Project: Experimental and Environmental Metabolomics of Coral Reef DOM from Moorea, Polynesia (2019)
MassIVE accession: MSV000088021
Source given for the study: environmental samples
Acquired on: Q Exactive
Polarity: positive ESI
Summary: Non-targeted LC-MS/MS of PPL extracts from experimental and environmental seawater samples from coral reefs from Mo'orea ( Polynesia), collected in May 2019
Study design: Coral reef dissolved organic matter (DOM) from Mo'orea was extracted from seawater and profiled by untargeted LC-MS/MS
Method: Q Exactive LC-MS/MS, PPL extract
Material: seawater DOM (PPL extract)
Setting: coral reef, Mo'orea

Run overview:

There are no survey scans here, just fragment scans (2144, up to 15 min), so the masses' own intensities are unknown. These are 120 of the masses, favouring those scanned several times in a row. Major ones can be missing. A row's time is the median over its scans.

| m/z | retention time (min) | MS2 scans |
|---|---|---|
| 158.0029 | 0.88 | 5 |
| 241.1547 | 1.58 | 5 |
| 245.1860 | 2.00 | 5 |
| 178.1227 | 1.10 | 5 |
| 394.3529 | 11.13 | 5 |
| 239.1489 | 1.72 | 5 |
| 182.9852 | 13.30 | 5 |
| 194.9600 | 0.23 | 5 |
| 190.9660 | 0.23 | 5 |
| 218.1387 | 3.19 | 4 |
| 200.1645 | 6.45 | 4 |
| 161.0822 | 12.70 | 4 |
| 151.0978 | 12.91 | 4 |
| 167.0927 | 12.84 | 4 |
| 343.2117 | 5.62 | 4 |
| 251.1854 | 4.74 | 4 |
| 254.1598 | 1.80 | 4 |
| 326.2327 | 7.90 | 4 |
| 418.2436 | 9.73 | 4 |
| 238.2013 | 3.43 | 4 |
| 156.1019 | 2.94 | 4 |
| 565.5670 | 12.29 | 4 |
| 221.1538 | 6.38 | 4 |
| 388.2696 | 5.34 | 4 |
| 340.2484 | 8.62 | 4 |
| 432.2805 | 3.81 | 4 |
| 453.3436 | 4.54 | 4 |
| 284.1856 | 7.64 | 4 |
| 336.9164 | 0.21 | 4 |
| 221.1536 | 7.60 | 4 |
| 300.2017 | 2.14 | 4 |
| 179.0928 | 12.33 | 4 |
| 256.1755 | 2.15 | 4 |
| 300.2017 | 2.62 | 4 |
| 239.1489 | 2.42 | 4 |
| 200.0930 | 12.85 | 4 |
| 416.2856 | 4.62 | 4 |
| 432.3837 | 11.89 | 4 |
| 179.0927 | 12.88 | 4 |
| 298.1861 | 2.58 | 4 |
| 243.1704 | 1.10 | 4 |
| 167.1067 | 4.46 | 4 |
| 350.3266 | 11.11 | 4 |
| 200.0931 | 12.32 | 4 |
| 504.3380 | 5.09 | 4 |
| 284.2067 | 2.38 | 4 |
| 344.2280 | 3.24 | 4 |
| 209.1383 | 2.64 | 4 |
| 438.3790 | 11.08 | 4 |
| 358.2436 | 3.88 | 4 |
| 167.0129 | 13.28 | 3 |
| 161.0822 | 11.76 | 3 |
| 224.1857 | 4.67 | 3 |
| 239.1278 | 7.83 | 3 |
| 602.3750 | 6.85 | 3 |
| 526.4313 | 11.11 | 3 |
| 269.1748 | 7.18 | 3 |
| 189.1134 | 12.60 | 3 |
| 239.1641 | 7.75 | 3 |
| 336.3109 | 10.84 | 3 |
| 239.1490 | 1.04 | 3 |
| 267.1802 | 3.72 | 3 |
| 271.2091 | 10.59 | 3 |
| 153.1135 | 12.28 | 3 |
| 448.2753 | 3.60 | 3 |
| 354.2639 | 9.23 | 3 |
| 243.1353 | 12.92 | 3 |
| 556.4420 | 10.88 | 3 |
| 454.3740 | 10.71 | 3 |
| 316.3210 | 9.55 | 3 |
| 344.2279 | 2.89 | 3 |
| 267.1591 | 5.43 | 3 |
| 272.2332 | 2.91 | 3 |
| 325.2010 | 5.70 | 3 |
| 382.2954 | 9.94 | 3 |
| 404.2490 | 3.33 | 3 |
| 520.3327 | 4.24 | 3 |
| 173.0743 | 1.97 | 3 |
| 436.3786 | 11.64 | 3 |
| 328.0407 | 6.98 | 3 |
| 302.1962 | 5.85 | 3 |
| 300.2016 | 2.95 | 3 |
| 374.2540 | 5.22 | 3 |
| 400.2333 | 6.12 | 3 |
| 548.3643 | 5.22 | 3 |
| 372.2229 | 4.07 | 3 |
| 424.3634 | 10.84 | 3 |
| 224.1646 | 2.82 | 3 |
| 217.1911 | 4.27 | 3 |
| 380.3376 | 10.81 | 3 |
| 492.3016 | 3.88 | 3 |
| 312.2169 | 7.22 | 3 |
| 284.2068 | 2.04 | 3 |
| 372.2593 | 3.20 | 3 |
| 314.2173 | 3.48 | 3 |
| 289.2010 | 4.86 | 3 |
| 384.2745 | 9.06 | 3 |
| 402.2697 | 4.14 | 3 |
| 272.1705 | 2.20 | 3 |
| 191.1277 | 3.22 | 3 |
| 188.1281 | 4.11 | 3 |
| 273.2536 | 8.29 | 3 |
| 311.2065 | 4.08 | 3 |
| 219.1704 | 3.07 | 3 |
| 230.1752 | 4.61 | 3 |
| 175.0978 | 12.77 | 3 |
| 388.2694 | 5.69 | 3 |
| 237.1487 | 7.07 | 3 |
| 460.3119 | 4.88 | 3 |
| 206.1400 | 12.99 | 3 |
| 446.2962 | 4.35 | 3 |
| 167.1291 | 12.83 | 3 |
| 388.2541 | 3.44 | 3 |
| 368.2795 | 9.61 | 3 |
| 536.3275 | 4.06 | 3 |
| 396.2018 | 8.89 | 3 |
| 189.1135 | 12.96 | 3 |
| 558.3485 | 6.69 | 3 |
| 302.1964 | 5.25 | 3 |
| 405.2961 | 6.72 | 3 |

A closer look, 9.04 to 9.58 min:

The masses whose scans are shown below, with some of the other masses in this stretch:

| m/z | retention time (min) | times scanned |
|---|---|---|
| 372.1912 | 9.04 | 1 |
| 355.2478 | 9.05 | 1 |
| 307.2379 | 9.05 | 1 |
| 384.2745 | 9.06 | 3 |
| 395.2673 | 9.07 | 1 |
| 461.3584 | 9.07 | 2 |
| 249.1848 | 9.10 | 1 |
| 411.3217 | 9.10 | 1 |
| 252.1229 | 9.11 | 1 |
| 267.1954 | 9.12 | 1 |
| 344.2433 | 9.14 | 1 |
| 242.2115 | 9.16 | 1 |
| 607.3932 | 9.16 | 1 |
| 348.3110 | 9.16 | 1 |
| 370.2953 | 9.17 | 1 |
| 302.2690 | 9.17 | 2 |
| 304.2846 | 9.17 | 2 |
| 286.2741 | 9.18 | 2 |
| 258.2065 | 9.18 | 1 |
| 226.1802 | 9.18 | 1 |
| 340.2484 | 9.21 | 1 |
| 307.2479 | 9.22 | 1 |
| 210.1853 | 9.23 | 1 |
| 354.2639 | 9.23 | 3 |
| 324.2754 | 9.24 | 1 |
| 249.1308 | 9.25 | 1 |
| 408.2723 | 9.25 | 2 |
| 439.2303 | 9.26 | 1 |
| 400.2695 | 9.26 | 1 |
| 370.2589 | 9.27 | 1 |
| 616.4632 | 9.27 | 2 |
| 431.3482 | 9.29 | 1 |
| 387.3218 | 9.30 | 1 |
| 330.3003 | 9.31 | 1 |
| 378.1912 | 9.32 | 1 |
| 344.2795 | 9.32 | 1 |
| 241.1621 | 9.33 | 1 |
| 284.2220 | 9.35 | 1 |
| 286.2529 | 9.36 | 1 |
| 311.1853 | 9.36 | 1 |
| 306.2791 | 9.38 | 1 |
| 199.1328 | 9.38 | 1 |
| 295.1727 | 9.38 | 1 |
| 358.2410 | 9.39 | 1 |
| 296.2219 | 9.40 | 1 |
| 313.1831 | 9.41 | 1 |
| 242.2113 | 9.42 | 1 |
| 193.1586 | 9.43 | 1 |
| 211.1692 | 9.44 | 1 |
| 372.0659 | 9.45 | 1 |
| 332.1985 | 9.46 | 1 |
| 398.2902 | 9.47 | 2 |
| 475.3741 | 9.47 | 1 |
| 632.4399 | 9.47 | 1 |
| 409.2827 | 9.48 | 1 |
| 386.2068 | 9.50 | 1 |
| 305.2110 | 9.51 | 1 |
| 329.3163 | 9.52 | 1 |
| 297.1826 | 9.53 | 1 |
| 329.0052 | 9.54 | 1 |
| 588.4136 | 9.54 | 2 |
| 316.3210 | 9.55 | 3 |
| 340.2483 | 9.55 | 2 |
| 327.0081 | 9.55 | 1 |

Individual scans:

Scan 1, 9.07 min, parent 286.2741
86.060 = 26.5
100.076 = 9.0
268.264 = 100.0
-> Ion C17H36NO2+, likely [M+H]+ of C17H35NO2; structure open. (p = 0.88).
Peaks:
  m/z 86.060 C4H8NO+
  m/z 100.076 C5H10NO+
  m/z 268.264 C17H34NO+ loss of H2O

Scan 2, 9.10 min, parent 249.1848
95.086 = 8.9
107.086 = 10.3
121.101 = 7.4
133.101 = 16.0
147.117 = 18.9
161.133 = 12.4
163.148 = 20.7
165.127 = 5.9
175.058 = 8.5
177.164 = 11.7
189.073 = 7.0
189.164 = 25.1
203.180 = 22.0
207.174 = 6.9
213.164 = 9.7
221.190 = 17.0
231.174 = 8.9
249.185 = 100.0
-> Composition C16H25O2+; not identified further. (p = 1.00).
Peaks:
  m/z 95.086 C7H11+
  m/z 107.086 C8H11+
  m/z 121.101 C9H13+
  m/z 133.101 C10H13+
  m/z 147.117 C11H15+
  m/z 161.133 C12H17+ loss of C4H8O2
  m/z 163.148 C12H19+ loss of C4H6O2
  m/z 165.127 C11H17O+ loss of C5H8O
  m/z 177.164 C13H21+ loss of C3H4O2
  m/z 189.164 C14H21+ loss of C2H4O2
  m/z 203.180 C15H23+ loss of CH2O2
  m/z 207.174 C14H23O+ loss of C2H2O
  m/z 213.164 C16H21+ loss of 2 H2O
  m/z 221.190 C15H25O+ loss of CO
  m/z 231.174 C16H23O+ loss of H2O
  m/z 249.185 precursor

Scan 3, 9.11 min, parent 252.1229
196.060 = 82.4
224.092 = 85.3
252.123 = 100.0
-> Composition C13H18NO4+; not identified further. (p = 1.00).
Peaks:
  m/z 196.060 C9H10NO4+ loss of C4H8
  m/z 224.092 C11H14NO4+ loss of C2H4
  m/z 252.123 precursor

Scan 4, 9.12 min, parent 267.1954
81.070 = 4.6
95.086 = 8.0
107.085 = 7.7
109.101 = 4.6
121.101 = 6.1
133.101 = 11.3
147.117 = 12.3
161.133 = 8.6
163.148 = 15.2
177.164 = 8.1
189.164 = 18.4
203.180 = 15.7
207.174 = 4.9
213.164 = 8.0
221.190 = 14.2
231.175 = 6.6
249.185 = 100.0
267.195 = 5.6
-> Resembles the [M+H-H2O]+ spectrum of 12,15-dihydroxy-7-methyl-8-oxabicyclo[11.3.0]hexadeca-2,10-dien-9-one (CC1CCCC=CC2CC(O)CC2C(O)C=CC(=O)O1, m/z 263.1642); the precursor differs by +H4. Ion formula C16H27O3+. Suggests four more hydrogens. The formula is firmer than the structure.
Peaks:
  m/z 81.070 C6H9+
  m/z 95.086 C7H11+
  m/z 107.085 C8H11+
  m/z 109.101 C8H13+
  m/z 121.101 C9H13+
  m/z 133.101 C10H13+
  m/z 147.117 C11H15+
  m/z 161.133 C12H17+
  m/z 163.148 C12H19+
  m/z 177.164 C13H21+ loss of C3H6O3
  m/z 189.164 C14H21+ loss of C2H6O3
  m/z 203.180 C15H23+ loss of CH2O2 + H2O
  m/z 207.174 C14H23O+ loss of C2H4O2
  m/z 213.164 C16H21+ loss of 3 H2O
  m/z 221.190 C15H25O+ loss of CH2O2
  m/z 231.175 C16H23O+ loss of 2 H2O
  m/z 249.185 C16H25O2+ loss of H2O
  m/z 267.195 precursor

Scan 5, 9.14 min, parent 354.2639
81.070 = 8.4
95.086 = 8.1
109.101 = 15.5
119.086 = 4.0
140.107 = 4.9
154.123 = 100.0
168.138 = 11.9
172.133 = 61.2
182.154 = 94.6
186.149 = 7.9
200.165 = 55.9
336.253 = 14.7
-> Composition C20H36NO4+; not identified further. (p = 1.00).
Peaks:
  m/z 81.070 C6H9+
  m/z 95.086 C7H11+
  m/z 109.101 C8H13+
  m/z 119.086 C9H11+
  m/z 140.107 C8H14NO+
  m/z 154.123 C9H16NO+
  m/z 168.138 C10H18NO+
  m/z 172.133 C9H18NO2+
  m/z 182.154 C11H20NO+
  m/z 186.149 C10H20NO2+
  m/z 200.165 C11H22NO2+
  m/z 336.253 C20H34NO3+ loss of H2O

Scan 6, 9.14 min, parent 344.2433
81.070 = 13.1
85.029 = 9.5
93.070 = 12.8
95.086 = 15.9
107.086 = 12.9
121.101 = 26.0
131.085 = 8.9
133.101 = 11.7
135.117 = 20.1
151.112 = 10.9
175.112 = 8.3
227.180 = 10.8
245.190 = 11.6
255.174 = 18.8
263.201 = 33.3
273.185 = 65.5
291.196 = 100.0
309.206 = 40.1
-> Ion C18H34NO5+, likely [M+NH4]+ of C18H30O5; structure open. (p = 0.97).
Peaks:
  m/z 81.070 C6H9+
  m/z 85.029 C4H5O2+
  m/z 93.070 C7H9+
  m/z 95.086 C7H11+
  m/z 107.086 C8H11+
  m/z 121.101 C9H13+
  m/z 131.085 C10H11+
  m/z 133.101 C10H13+
  m/z 135.117 C10H15+
  m/z 151.112 C10H15O+
  m/z 175.112 C12H15O+
  m/z 227.180 C17H23+
  m/z 245.190 C17H25O+
  m/z 255.174 C18H23O+
  m/z 263.201 C17H27O2+
  m/z 273.185 C18H25O2+
  m/z 291.196 C18H27O3+ loss of 2 H2O + NH3
  m/z 309.206 C18H29O4+ loss of H2O + NH3

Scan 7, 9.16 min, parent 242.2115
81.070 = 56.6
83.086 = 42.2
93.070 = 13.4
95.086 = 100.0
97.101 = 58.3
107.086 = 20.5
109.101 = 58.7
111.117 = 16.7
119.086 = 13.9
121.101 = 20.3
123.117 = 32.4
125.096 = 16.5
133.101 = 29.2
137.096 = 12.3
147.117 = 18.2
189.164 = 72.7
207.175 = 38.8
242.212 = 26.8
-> Composition C14H28NO2+; not identified further. (p = 1.00).
Peaks:
  m/z 81.070 C6H9+
  m/z 83.086 C6H11+
  m/z 93.070 C7H9+
  m/z 95.086 C7H11+
  m/z 97.101 C7H13+
  m/z 107.086 C8H11+
  m/z 109.101 C8H13+
  m/z 111.117 C8H15+
  m/z 119.086 C9H11+
  m/z 121.101 C9H13+
  m/z 123.117 C9H15+
  m/z 125.096 C8H13O+
  m/z 133.101 C10H13+
  m/z 147.117 C11H15+
  m/z 189.164 C14H21+ loss of 2 H2O + NH3
  m/z 207.175 C14H23O+ loss of H2O + NH3
  m/z 242.212 precursor

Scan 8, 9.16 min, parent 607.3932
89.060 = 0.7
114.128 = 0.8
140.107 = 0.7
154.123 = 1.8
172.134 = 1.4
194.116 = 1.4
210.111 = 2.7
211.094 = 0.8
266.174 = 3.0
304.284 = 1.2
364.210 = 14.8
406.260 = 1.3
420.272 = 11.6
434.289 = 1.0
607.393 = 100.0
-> Low-mass fragments fit 172.134 C9H18NO2+, 154.123 C9H16NO+, 114.128 C7H16N+.

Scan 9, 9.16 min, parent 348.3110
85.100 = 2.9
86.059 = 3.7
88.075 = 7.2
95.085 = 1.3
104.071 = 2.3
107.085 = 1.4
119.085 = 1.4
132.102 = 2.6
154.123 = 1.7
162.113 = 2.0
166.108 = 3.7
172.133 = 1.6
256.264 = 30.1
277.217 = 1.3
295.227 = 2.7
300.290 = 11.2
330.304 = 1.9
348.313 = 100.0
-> Composition C19H42NO4+; not identified further. (p = 0.98).
Peaks:
  m/z 85.100 C6H13+
  m/z 86.059 C4H8NO+
  m/z 88.075 C4H10NO+
  m/z 104.071 C4H10NO2+
  m/z 107.085 C8H11+
  m/z 119.085 C9H11+
  m/z 132.102 C6H14NO2+
  m/z 154.123 C9H16NO+
  m/z 162.113 C7H16NO3+
  m/z 166.108 C6H16NO4+
  m/z 172.133 C9H18NO2+
  m/z 256.264 C16H34NO+ loss of C3H8O3
  m/z 300.290 C18H38NO2+ loss of CH4O2
  m/z 348.313 precursor

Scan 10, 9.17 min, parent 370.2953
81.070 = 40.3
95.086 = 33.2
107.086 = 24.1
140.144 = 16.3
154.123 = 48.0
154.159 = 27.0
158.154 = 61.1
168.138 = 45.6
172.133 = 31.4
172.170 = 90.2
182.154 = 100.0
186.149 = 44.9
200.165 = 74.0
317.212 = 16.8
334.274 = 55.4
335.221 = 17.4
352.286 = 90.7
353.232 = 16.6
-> Composition C21H40NO4+; not identified further. (p = 0.94).
Peaks:
  m/z 81.070 C6H9+
  m/z 95.086 C7H11+
  m/z 107.086 C8H11+
  m/z 140.144 C9H18N+
  m/z 154.123 C9H16NO+
  m/z 154.159 C10H20N+
  m/z 158.154 C9H20NO+
  m/z 168.138 C10H18NO+
  m/z 172.133 C9H18NO2+
  m/z 172.170 C10H22NO+
  m/z 182.154 C11H20NO+
  m/z 186.149 C10H20NO2+
  m/z 200.165 C11H22NO2+
  m/z 334.274 C21H36NO2+ loss of 2 H2O
  m/z 352.286 C21H38NO3+ loss of H2O

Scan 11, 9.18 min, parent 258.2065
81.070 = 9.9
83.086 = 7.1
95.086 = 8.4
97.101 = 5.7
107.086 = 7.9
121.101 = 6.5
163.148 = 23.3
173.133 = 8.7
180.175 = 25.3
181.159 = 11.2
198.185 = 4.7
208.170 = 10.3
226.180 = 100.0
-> Composition C14H28NO3+; not identified further. (p = 1.00).
Peaks:
  m/z 81.070 C6H9+
  m/z 83.086 C6H11+
  m/z 95.086 C7H11+
  m/z 97.101 C7H13+
  m/z 107.086 C8H11+
  m/z 121.101 C9H13+
  m/z 163.148 C12H19+
  m/z 173.133 C13H17+
  m/z 180.175 C12H22N+ loss of C2H6O3
  m/z 181.159 C12H21O+ loss of C2H7NO2
  m/z 198.185 C12H24NO+ loss of C2H4O2
  m/z 208.170 C13H22NO+
  m/z 226.180 C13H24NO2+ loss of CH4O

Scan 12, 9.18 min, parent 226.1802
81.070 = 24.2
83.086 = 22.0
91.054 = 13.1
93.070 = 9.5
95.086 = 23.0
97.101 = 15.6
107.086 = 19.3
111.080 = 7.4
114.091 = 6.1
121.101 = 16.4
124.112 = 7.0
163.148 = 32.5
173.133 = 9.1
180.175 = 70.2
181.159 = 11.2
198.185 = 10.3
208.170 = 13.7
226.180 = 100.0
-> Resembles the [M+H-H2O]+ spectrum of Brassylic acid (O=C(O)CCCCCCCCCCCC(=O)O, m/z 227.1642); the precursor differs by +HN -O. Ion formula C13H24NO2+. Suggests O replaced by NH (such as acid to amide). Treat the relationship as a lead only.
Peaks:
  m/z 81.070 C6H9+
  m/z 83.086 C6H11+
  m/z 91.054 C7H7+
  m/z 93.070 C7H9+
  m/z 95.086 C7H11+
  m/z 97.101 C7H13+
  m/z 107.086 C8H11+
  m/z 111.080 C7H11O+
  m/z 114.091 C6H12NO+
  m/z 121.101 C9H13+
  m/z 124.112 C8H14N+
  m/z 163.148 C12H19+ loss of CH5NO2
  m/z 173.133 C13H17+ loss of 2 H2O + NH3
  m/z 180.175 C12H22N+ loss of CH2O2
  m/z 181.159 C12H21O+ loss of CH3NO
  m/z 208.170 C13H22NO+ loss of H2O
  m/z 226.180 precursor

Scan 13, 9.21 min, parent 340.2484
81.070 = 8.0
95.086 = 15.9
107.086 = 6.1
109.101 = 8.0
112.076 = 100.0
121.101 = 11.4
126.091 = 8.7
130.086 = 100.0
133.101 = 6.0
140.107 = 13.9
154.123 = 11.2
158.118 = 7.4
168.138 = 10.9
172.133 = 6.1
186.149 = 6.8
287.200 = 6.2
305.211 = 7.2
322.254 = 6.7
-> Composition C19H34NO4+; not identified further. (p = 0.99).
Peaks:
  m/z 81.070 C6H9+
  m/z 95.086 C7H11+
  m/z 107.086 C8H11+
  m/z 109.101 C8H13+
  m/z 121.101 C9H13+
  m/z 133.101 C10H13+
  m/z 154.123 C9H16NO+
  m/z 158.118 C8H16NO2+
  m/z 168.138 C10H18NO+
  m/z 172.133 C9H18NO2+
  m/z 186.149 C10H20NO2+
  m/z 287.200 C19H27O2+ loss of 2 H2O + NH3
  m/z 305.211 C19H29O3+ loss of H2O + NH3

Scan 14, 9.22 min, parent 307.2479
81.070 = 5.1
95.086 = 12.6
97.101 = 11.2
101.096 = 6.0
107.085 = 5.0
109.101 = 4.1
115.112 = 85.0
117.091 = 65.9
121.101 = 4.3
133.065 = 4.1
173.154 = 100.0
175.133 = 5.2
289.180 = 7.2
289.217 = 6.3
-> Ion C16H35O5+, likely [M+H]+ of C16H34O5; structure open. (p = 0.99).
Peaks:
  m/z 81.070 C6H9+
  m/z 95.086 C7H11+
  m/z 97.101 C7H13+
  m/z 101.096 C6H13O+
  m/z 107.085 C8H11+
  m/z 109.101 C8H13+
  m/z 115.112 C7H15O+
  m/z 117.091 C6H13O2+
  m/z 121.101 C9H13+
  m/z 173.154 C10H21O2+
  m/z 175.133 C9H19O3+

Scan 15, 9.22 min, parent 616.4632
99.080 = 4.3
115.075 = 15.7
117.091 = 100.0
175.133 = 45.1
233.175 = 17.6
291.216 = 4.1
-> PPG (10), CC(O)COC(C)COC(C)COC(C)COC(C)COC(C)COC(C)COC(C)COC(C)COC(C)CO or a close isomer (C30H62O11, [M+NH4]+). (p = 0.95).
Peaks:
  m/z 99.080 C6H11O+
  m/z 115.075 C6H11O2+
  m/z 117.091 C6H13O2+
  m/z 175.133 C9H19O3+
  m/z 233.175 C12H25O4+
  m/z 291.216 C15H31O5+
Candidates for C30H62O11 [M+NH4]+, with the chance of each:
  0.48 PPG (10), CC(O)COC(C)COC(C)COC(C)COC(C)COC(C)COC(C)COC(C)COC(C)COC(C)CO
  0.10 CC(O)COC(C)COC(C)COC(C)COC(C)COCC(C)OCC(C)OCC(C)OCC(C)OCC(C)O
  0.42 not listed

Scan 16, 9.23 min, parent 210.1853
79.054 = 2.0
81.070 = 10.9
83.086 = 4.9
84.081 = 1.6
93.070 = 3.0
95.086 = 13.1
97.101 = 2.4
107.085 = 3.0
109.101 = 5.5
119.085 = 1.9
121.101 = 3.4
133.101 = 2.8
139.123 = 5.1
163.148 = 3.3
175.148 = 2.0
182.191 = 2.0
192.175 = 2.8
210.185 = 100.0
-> Composition C13H24NO+; not identified further. (p = 1.00).
Peaks:
  m/z 79.054 C6H7+
  m/z 81.070 C6H9+
  m/z 83.086 C6H11+
  m/z 84.081 C5H10N+
  m/z 93.070 C7H9+
  m/z 95.086 C7H11+
  m/z 97.101 C7H13+
  m/z 107.085 C8H11+
  m/z 109.101 C8H13+
  m/z 121.101 C9H13+ loss of C4H11NO
  m/z 133.101 C10H13+
  m/z 163.148 C12H19+ loss of CH5NO
  m/z 175.148 C13H19+ loss of H2O + NH3
  m/z 182.191 C12H24N+ loss of CO
  m/z 192.175 C13H22N+ loss of H2O
  m/z 210.185 precursor

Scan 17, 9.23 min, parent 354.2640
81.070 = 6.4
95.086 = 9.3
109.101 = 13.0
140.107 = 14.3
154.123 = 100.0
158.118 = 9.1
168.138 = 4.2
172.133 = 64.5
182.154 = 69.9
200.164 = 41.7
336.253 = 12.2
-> Composition C20H36NO4+; not identified further. (p = 1.00).
Peaks:
  m/z 81.070 C6H9+
  m/z 95.086 C7H11+
  m/z 109.101 C8H13+
  m/z 140.107 C8H14NO+
  m/z 154.123 C9H16NO+
  m/z 158.118 C8H16NO2+
  m/z 168.138 C10H18NO+
  m/z 172.133 C9H18NO2+
  m/z 182.154 C11H20NO+
  m/z 200.164 C11H22NO2+
  m/z 336.253 C20H34NO3+ loss of H2O

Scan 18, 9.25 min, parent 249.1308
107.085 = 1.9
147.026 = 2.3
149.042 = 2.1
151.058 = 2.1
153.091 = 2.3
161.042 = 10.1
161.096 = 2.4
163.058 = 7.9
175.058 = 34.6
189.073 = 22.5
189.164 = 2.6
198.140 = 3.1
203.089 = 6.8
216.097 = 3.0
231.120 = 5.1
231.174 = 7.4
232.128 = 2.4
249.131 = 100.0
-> Composition C15H21OS+; not identified further. (p = 0.91).
Peaks:
  m/z 107.085 C8H11+
  m/z 147.026 C9H7S+
  m/z 149.042 C9H9S+
  m/z 151.058 C9H11S+ loss of C6H10O
  m/z 161.042 C10H9S+ loss of C5H12O
  m/z 161.096 C11H13O+ loss of C4H8S
  m/z 163.058 C10H11S+ loss of C5H10O
  m/z 175.058 C11H11S+ loss of C4H10O
  m/z 189.073 C12H13S+ loss of C3H8O
  m/z 189.164 C14H21+ loss of COS
  m/z 203.089 C13H15S+ loss of C2H6O
  m/z 231.120 C15H19S+ loss of H2O
  m/z 249.131 precursor

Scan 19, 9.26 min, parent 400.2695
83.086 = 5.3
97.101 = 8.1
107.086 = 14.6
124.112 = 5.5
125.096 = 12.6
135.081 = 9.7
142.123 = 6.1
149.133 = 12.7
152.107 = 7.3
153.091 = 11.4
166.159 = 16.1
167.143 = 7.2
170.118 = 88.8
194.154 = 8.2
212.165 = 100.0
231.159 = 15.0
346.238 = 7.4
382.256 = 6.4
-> Ion C21H38NO6+, likely [M+H]+ of C21H37NO6; structure open. (p = 0.99).
Peaks:
  m/z 83.086 C6H11+
  m/z 97.101 C7H13+
  m/z 107.086 C8H11+
  m/z 124.112 C8H14N+
  m/z 125.096 C8H13O+
  m/z 135.081 C9H11O+
  m/z 142.123 C8H16NO+
  m/z 149.133 C11H17+
  m/z 152.107 C9H14NO+
  m/z 153.091 C9H13O2+
  m/z 166.159 C11H20N+
  m/z 167.143 C11H19O+
  m/z 170.118 C9H16NO2+
  m/z 194.154 C12H20NO+
  m/z 212.165 C12H22NO2+
  m/z 231.159 C12H23O4+
  m/z 346.238 C21H32NO3+ loss of 3 H2O
Candidates for C21H37NO6 [M+H]+, with the chance of each:
  0.21 O=C(O)CCCCCCCCCCC(=O)NC(=O)CCCCCCCC(=O)O (in silico)
  0.79 not listed

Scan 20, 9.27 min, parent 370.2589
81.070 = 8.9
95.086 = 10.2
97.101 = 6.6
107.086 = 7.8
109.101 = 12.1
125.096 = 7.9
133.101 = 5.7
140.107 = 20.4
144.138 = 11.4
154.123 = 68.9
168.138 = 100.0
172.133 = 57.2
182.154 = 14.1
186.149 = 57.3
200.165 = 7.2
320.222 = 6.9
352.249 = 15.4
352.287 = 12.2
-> Composition C20H36NO5+; not identified further. (p = 0.99).
Peaks:
  m/z 81.070 C6H9+
  m/z 95.086 C7H11+
  m/z 97.101 C7H13+
  m/z 107.086 C8H11+
  m/z 109.101 C8H13+
  m/z 125.096 C8H13O+
  m/z 133.101 C10H13+
  m/z 154.123 C9H16NO+
  m/z 168.138 C10H18NO+
  m/z 172.133 C9H18NO2+
  m/z 182.154 C11H20NO+
  m/z 186.149 C10H20NO2+
  m/z 200.165 C11H22NO2+
  m/z 320.222 C19H30NO3+
  m/z 352.249 C20H34NO4+ loss of H2O

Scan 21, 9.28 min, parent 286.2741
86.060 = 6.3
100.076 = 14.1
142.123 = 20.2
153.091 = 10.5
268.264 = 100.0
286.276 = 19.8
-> Ion C17H36NO2+, likely [M+H]+ of C17H35NO2; structure open. (p = 0.87).
Peaks:
  m/z 86.060 C4H8NO+
  m/z 100.076 C5H10NO+
  m/z 142.123 C8H16NO+
  m/z 268.264 C17H34NO+ loss of H2O
  m/z 286.276 precursor

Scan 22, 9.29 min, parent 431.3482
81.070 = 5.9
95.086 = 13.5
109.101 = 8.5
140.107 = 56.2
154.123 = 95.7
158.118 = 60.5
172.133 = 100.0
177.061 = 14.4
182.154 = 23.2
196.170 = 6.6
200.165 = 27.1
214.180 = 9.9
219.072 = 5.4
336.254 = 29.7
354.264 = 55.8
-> Tentative composition C23H47N2O5+. (p = 0.57).
Peaks:
  m/z 81.070 C6H9+
  m/z 95.086 C7H11+
  m/z 109.101 C8H13+
  m/z 140.107 C8H14NO+
  m/z 154.123 C9H16NO+
  m/z 158.118 C8H16NO2+
  m/z 172.133 C9H18NO2+
  m/z 182.154 C11H20NO+
  m/z 196.170 C12H22NO+
  m/z 200.165 C11H22NO2+
  m/z 214.180 C12H24NO2+
  m/z 336.254 C20H34NO3+
  m/z 354.264 C20H36NO4+

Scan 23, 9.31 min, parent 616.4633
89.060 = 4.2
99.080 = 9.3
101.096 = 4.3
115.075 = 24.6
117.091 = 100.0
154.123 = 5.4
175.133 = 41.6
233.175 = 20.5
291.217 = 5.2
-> PPG (10), CC(O)COC(C)COC(C)COC(C)COC(C)COC(C)COC(C)COC(C)COC(C)COC(C)CO or a close isomer (C30H62O11, [M+NH4]+). (p = 0.94).
Peaks:
  m/z 89.060 C4H9O2+
  m/z 99.080 C6H11O+
  m/z 101.096 C6H13O+
  m/z 115.075 C6H11O2+
  m/z 117.091 C6H13O2+
  m/z 154.123 C9H16NO+
  m/z 175.133 C9H19O3+
  m/z 233.175 C12H25O4+
  m/z 291.217 C15H31O5+
Candidates for C30H62O11 [M+NH4]+, with the chance of each:
  0.47 PPG (10), CC(O)COC(C)COC(C)COC(C)COC(C)COC(C)COC(C)COC(C)COC(C)COC(C)CO
  0.10 CC(O)COC(C)COC(C)COC(C)COC(C)COCC(C)OCC(C)OCC(C)OCC(C)OCC(C)O
  0.43 not listed

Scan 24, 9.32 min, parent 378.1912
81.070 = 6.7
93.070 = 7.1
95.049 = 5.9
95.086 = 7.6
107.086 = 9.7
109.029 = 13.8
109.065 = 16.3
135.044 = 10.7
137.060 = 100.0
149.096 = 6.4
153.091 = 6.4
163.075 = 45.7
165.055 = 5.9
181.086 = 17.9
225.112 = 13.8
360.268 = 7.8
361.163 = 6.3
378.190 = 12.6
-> Composition C20H28NO6+; not identified further. (p = 1.00).
Peaks:
  m/z 81.070 C6H9+
  m/z 93.070 C7H9+
  m/z 95.049 C6H7O+
  m/z 95.086 C7H11+
  m/z 107.086 C8H11+
  m/z 109.029 C6H5O2+
  m/z 109.065 C7H9O+
  m/z 135.044 C8H7O2+
  m/z 137.060 C8H9O2+
  m/z 149.096 C10H13O+
  m/z 153.091 C9H13O2+
  m/z 163.075 C10H11O2+
  m/z 165.055 C9H9O3+
  m/z 181.086 C10H13O3+
  m/z 225.112 C12H17O4+
  m/z 378.190 precursor

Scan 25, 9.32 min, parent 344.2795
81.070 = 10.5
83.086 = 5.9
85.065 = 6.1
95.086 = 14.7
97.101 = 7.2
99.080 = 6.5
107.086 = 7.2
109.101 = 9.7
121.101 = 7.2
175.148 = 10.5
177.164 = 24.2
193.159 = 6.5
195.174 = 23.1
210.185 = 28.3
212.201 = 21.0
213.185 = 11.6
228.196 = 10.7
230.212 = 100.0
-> Composition C19H38NO4+; not identified further. (p = 0.96).
Peaks:
  m/z 81.070 C6H9+
  m/z 83.086 C6H11+
  m/z 85.065 C5H9O+
  m/z 95.086 C7H11+
  m/z 97.101 C7H13+
  m/z 99.080 C6H11O+
  m/z 107.086 C8H11+
  m/z 109.101 C8H13+
  m/z 121.101 C9H13+
  m/z 175.148 C13H19+
  m/z 177.164 C13H21+
  m/z 195.174 C13H23O+
  m/z 210.185 C13H24NO+
  m/z 212.201 C13H26NO+
  m/z 213.185 C13H25O2+
  m/z 228.196 C13H26NO2+
  m/z 230.212 C13H28NO2+

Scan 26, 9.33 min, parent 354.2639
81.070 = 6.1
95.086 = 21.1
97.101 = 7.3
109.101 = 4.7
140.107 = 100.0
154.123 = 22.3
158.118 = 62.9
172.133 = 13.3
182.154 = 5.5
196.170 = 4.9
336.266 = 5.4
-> Composition C20H36NO4+; not identified further. (p = 1.00).
Peaks:
  m/z 81.070 C6H9+
  m/z 95.086 C7H11+
  m/z 97.101 C7H13+
  m/z 109.101 C8H13+
  m/z 154.123 C9H16NO+
  m/z 158.118 C8H16NO2+
  m/z 172.133 C9H18NO2+
  m/z 182.154 C11H20NO+
  m/z 196.170 C12H22NO+

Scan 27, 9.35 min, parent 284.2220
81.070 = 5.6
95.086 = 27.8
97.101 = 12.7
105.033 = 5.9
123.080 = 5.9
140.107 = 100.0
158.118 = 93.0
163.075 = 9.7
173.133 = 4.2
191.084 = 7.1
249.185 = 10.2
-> Composition C16H30NO3+; not identified further. (p = 1.00).
Peaks:
  m/z 81.070 C6H9+
  m/z 95.086 C7H11+
  m/z 97.101 C7H13+
  m/z 105.033 C7H5O+
  m/z 123.080 C8H11O+
  m/z 140.107 C8H14NO+
  m/z 158.118 C8H16NO2+
  m/z 173.133 C13H17+
  m/z 249.185 C16H25O2+ loss of H2O + NH3

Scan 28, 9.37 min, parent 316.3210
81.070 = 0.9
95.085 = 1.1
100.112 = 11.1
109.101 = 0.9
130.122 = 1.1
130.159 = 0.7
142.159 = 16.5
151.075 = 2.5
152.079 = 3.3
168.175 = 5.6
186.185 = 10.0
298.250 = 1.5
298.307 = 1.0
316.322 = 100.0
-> Composition C19H42NO2+; not identified further. (p = 1.00).
Peaks:
  m/z 81.070 C6H9+
  m/z 95.085 C7H11+
  m/z 100.112 C6H14N+
  m/z 109.101 C8H13+
  m/z 130.122 C7H16NO+
  m/z 130.159 C8H20N+
  m/z 142.159 C9H20N+
  m/z 168.175 C11H22N+
  m/z 186.185 C11H24NO+
  m/z 316.322 precursor

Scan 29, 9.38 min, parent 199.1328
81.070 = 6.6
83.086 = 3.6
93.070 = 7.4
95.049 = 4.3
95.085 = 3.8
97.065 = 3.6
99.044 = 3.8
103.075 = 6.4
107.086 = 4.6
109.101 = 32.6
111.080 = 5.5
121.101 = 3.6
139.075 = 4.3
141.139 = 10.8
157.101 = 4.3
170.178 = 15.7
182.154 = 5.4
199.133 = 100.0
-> Composition C11H19O3+; not identified further. Possibly formed in the source. (p = 1.00).
Peaks:
  m/z 81.070 C6H9+
  m/z 83.086 C6H11+
  m/z 93.070 C7H9+
  m/z 95.049 C6H7O+
  m/z 95.085 C7H11+
  m/z 97.065 C6H9O+
  m/z 99.044 C5H7O2+
  m/z 103.075 C5H11O2+ loss of C6H8O
  m/z 107.086 C8H11+ loss of C3H8O3
  m/z 109.101 C8H13+ loss of C3H6O3
  m/z 111.080 C7H11O+ loss of C4H8O2
  m/z 121.101 C9H13+ loss of C2H6O3
  m/z 139.075 C8H11O2+ loss of C3H8O
  m/z 199.133 precursor

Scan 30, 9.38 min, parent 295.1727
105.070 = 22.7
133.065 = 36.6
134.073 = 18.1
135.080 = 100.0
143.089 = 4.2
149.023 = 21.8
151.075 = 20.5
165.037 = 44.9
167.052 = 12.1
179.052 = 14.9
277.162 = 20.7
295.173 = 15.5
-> Tentative composition C17H27O2S+. (p = 0.79).
Peaks:
  m/z 105.070 C8H9+
  m/z 133.065 C9H9O+
  m/z 134.073 C9H10O+•
  m/z 135.080 C9H11O+
  m/z 143.089 C8H15S+
  m/z 151.075 C9H11O2+
  m/z 165.037 C9H9OS+
  m/z 167.052 C9H11OS+
  m/z 179.052 C10H11OS+
  m/z 277.162 C17H25OS+ loss of H2O
  m/z 295.173 precursor

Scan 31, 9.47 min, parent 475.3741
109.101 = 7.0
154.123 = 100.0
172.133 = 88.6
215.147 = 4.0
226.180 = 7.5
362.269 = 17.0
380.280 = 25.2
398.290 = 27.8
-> Tentative composition C25H51N2O6+. (p = 0.63).
Peaks:
  m/z 109.101 C8H13+
  m/z 154.123 C9H16NO+
  m/z 172.133 C9H18NO2+
  m/z 226.180 C13H24NO2+
  m/z 362.269 C22H36NO3+
  m/z 380.280 C22H38NO4+
  m/z 398.290 C22H40NO5+

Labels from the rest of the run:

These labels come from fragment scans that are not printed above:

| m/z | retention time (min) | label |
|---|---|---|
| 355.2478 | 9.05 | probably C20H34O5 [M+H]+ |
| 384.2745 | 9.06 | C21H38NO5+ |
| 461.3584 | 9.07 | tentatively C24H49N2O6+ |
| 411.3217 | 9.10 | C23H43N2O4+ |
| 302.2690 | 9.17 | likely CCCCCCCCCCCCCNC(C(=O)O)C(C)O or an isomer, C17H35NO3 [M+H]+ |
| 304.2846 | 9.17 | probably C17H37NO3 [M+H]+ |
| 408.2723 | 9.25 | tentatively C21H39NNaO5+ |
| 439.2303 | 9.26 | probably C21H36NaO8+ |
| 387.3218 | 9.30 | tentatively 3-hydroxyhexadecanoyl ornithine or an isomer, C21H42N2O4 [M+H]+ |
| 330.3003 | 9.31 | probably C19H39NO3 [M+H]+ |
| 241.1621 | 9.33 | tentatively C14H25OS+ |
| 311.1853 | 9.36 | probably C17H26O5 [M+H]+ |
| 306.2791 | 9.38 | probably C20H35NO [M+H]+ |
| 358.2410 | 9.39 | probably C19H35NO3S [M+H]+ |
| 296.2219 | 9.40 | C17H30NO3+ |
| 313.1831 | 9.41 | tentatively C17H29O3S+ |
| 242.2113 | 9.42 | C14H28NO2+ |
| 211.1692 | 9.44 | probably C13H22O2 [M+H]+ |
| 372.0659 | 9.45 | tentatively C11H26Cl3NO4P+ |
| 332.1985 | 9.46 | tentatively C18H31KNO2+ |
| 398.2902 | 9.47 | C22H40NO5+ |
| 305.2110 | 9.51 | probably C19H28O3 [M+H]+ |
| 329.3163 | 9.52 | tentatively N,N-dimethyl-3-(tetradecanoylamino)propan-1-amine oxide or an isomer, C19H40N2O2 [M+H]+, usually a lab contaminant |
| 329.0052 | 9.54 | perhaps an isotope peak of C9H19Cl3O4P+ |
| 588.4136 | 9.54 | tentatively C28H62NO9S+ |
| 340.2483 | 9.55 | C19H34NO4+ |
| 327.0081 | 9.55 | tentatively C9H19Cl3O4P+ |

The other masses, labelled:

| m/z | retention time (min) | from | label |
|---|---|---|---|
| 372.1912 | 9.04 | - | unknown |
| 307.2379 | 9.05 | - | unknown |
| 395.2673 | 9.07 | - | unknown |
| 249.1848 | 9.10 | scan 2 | C16H25O2+ |
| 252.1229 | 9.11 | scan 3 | C13H18NO4+ |
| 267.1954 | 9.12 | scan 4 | C16H27O3+ |
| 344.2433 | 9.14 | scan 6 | probably C18H30O5 [M+NH4]+ |
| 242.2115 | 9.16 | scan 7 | C14H28NO2+ |
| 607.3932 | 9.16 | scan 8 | unknown |
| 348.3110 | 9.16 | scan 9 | C19H42NO4+ |
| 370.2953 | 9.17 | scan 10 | C21H40NO4+ |
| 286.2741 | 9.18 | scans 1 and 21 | probably C17H35NO2 [M+H]+ |
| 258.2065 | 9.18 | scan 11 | C14H28NO3+ |
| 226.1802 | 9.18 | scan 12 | C13H24NO2+ |
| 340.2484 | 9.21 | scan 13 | C19H34NO4+ |
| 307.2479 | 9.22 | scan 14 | probably C16H34O5 [M+H]+ |
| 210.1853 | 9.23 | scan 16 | C13H24NO+ |
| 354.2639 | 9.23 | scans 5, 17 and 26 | C20H36NO4+ |
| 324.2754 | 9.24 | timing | probably [M+NH4]+ of the molecule that gives 307.2479 (C16H34O5) |
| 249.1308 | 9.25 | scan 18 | C15H21OS+ |
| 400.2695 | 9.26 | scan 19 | probably C21H37NO6 [M+H]+ |
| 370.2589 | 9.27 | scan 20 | C20H36NO5+ |
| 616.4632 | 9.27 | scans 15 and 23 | PPG (10) or an isomer, C30H62O11 [M+NH4]+, usually a lab contaminant |
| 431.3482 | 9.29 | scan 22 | tentatively C23H47N2O5+ |
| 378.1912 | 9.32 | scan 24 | C20H28NO6+ |
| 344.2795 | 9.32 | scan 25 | C19H38NO4+ |
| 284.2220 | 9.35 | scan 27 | C16H30NO3+ |
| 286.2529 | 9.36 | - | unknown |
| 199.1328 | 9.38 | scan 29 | C11H19O3+ |
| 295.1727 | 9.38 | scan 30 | tentatively C17H27O2S+ |
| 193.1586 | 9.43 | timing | probably [M+H-H2O]+ of the molecule that gives 211.1692 (C13H22O2) |
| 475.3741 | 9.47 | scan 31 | tentatively C25H51N2O6+ |
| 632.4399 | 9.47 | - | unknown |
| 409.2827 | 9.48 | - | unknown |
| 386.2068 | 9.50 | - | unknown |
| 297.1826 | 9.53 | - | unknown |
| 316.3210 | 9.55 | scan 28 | C19H42NO2+ |

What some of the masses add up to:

- At 9.22 min, 2 masses probably come from one molecule, C16H34O5: 307.2479 [M+H]+ and 324.2754 [M+NH4]+.
- At 9.44 min, 2 masses probably come from one molecule, C13H22O2: 211.1692 [M+H]+ and 193.1586 [M+H-H2O]+.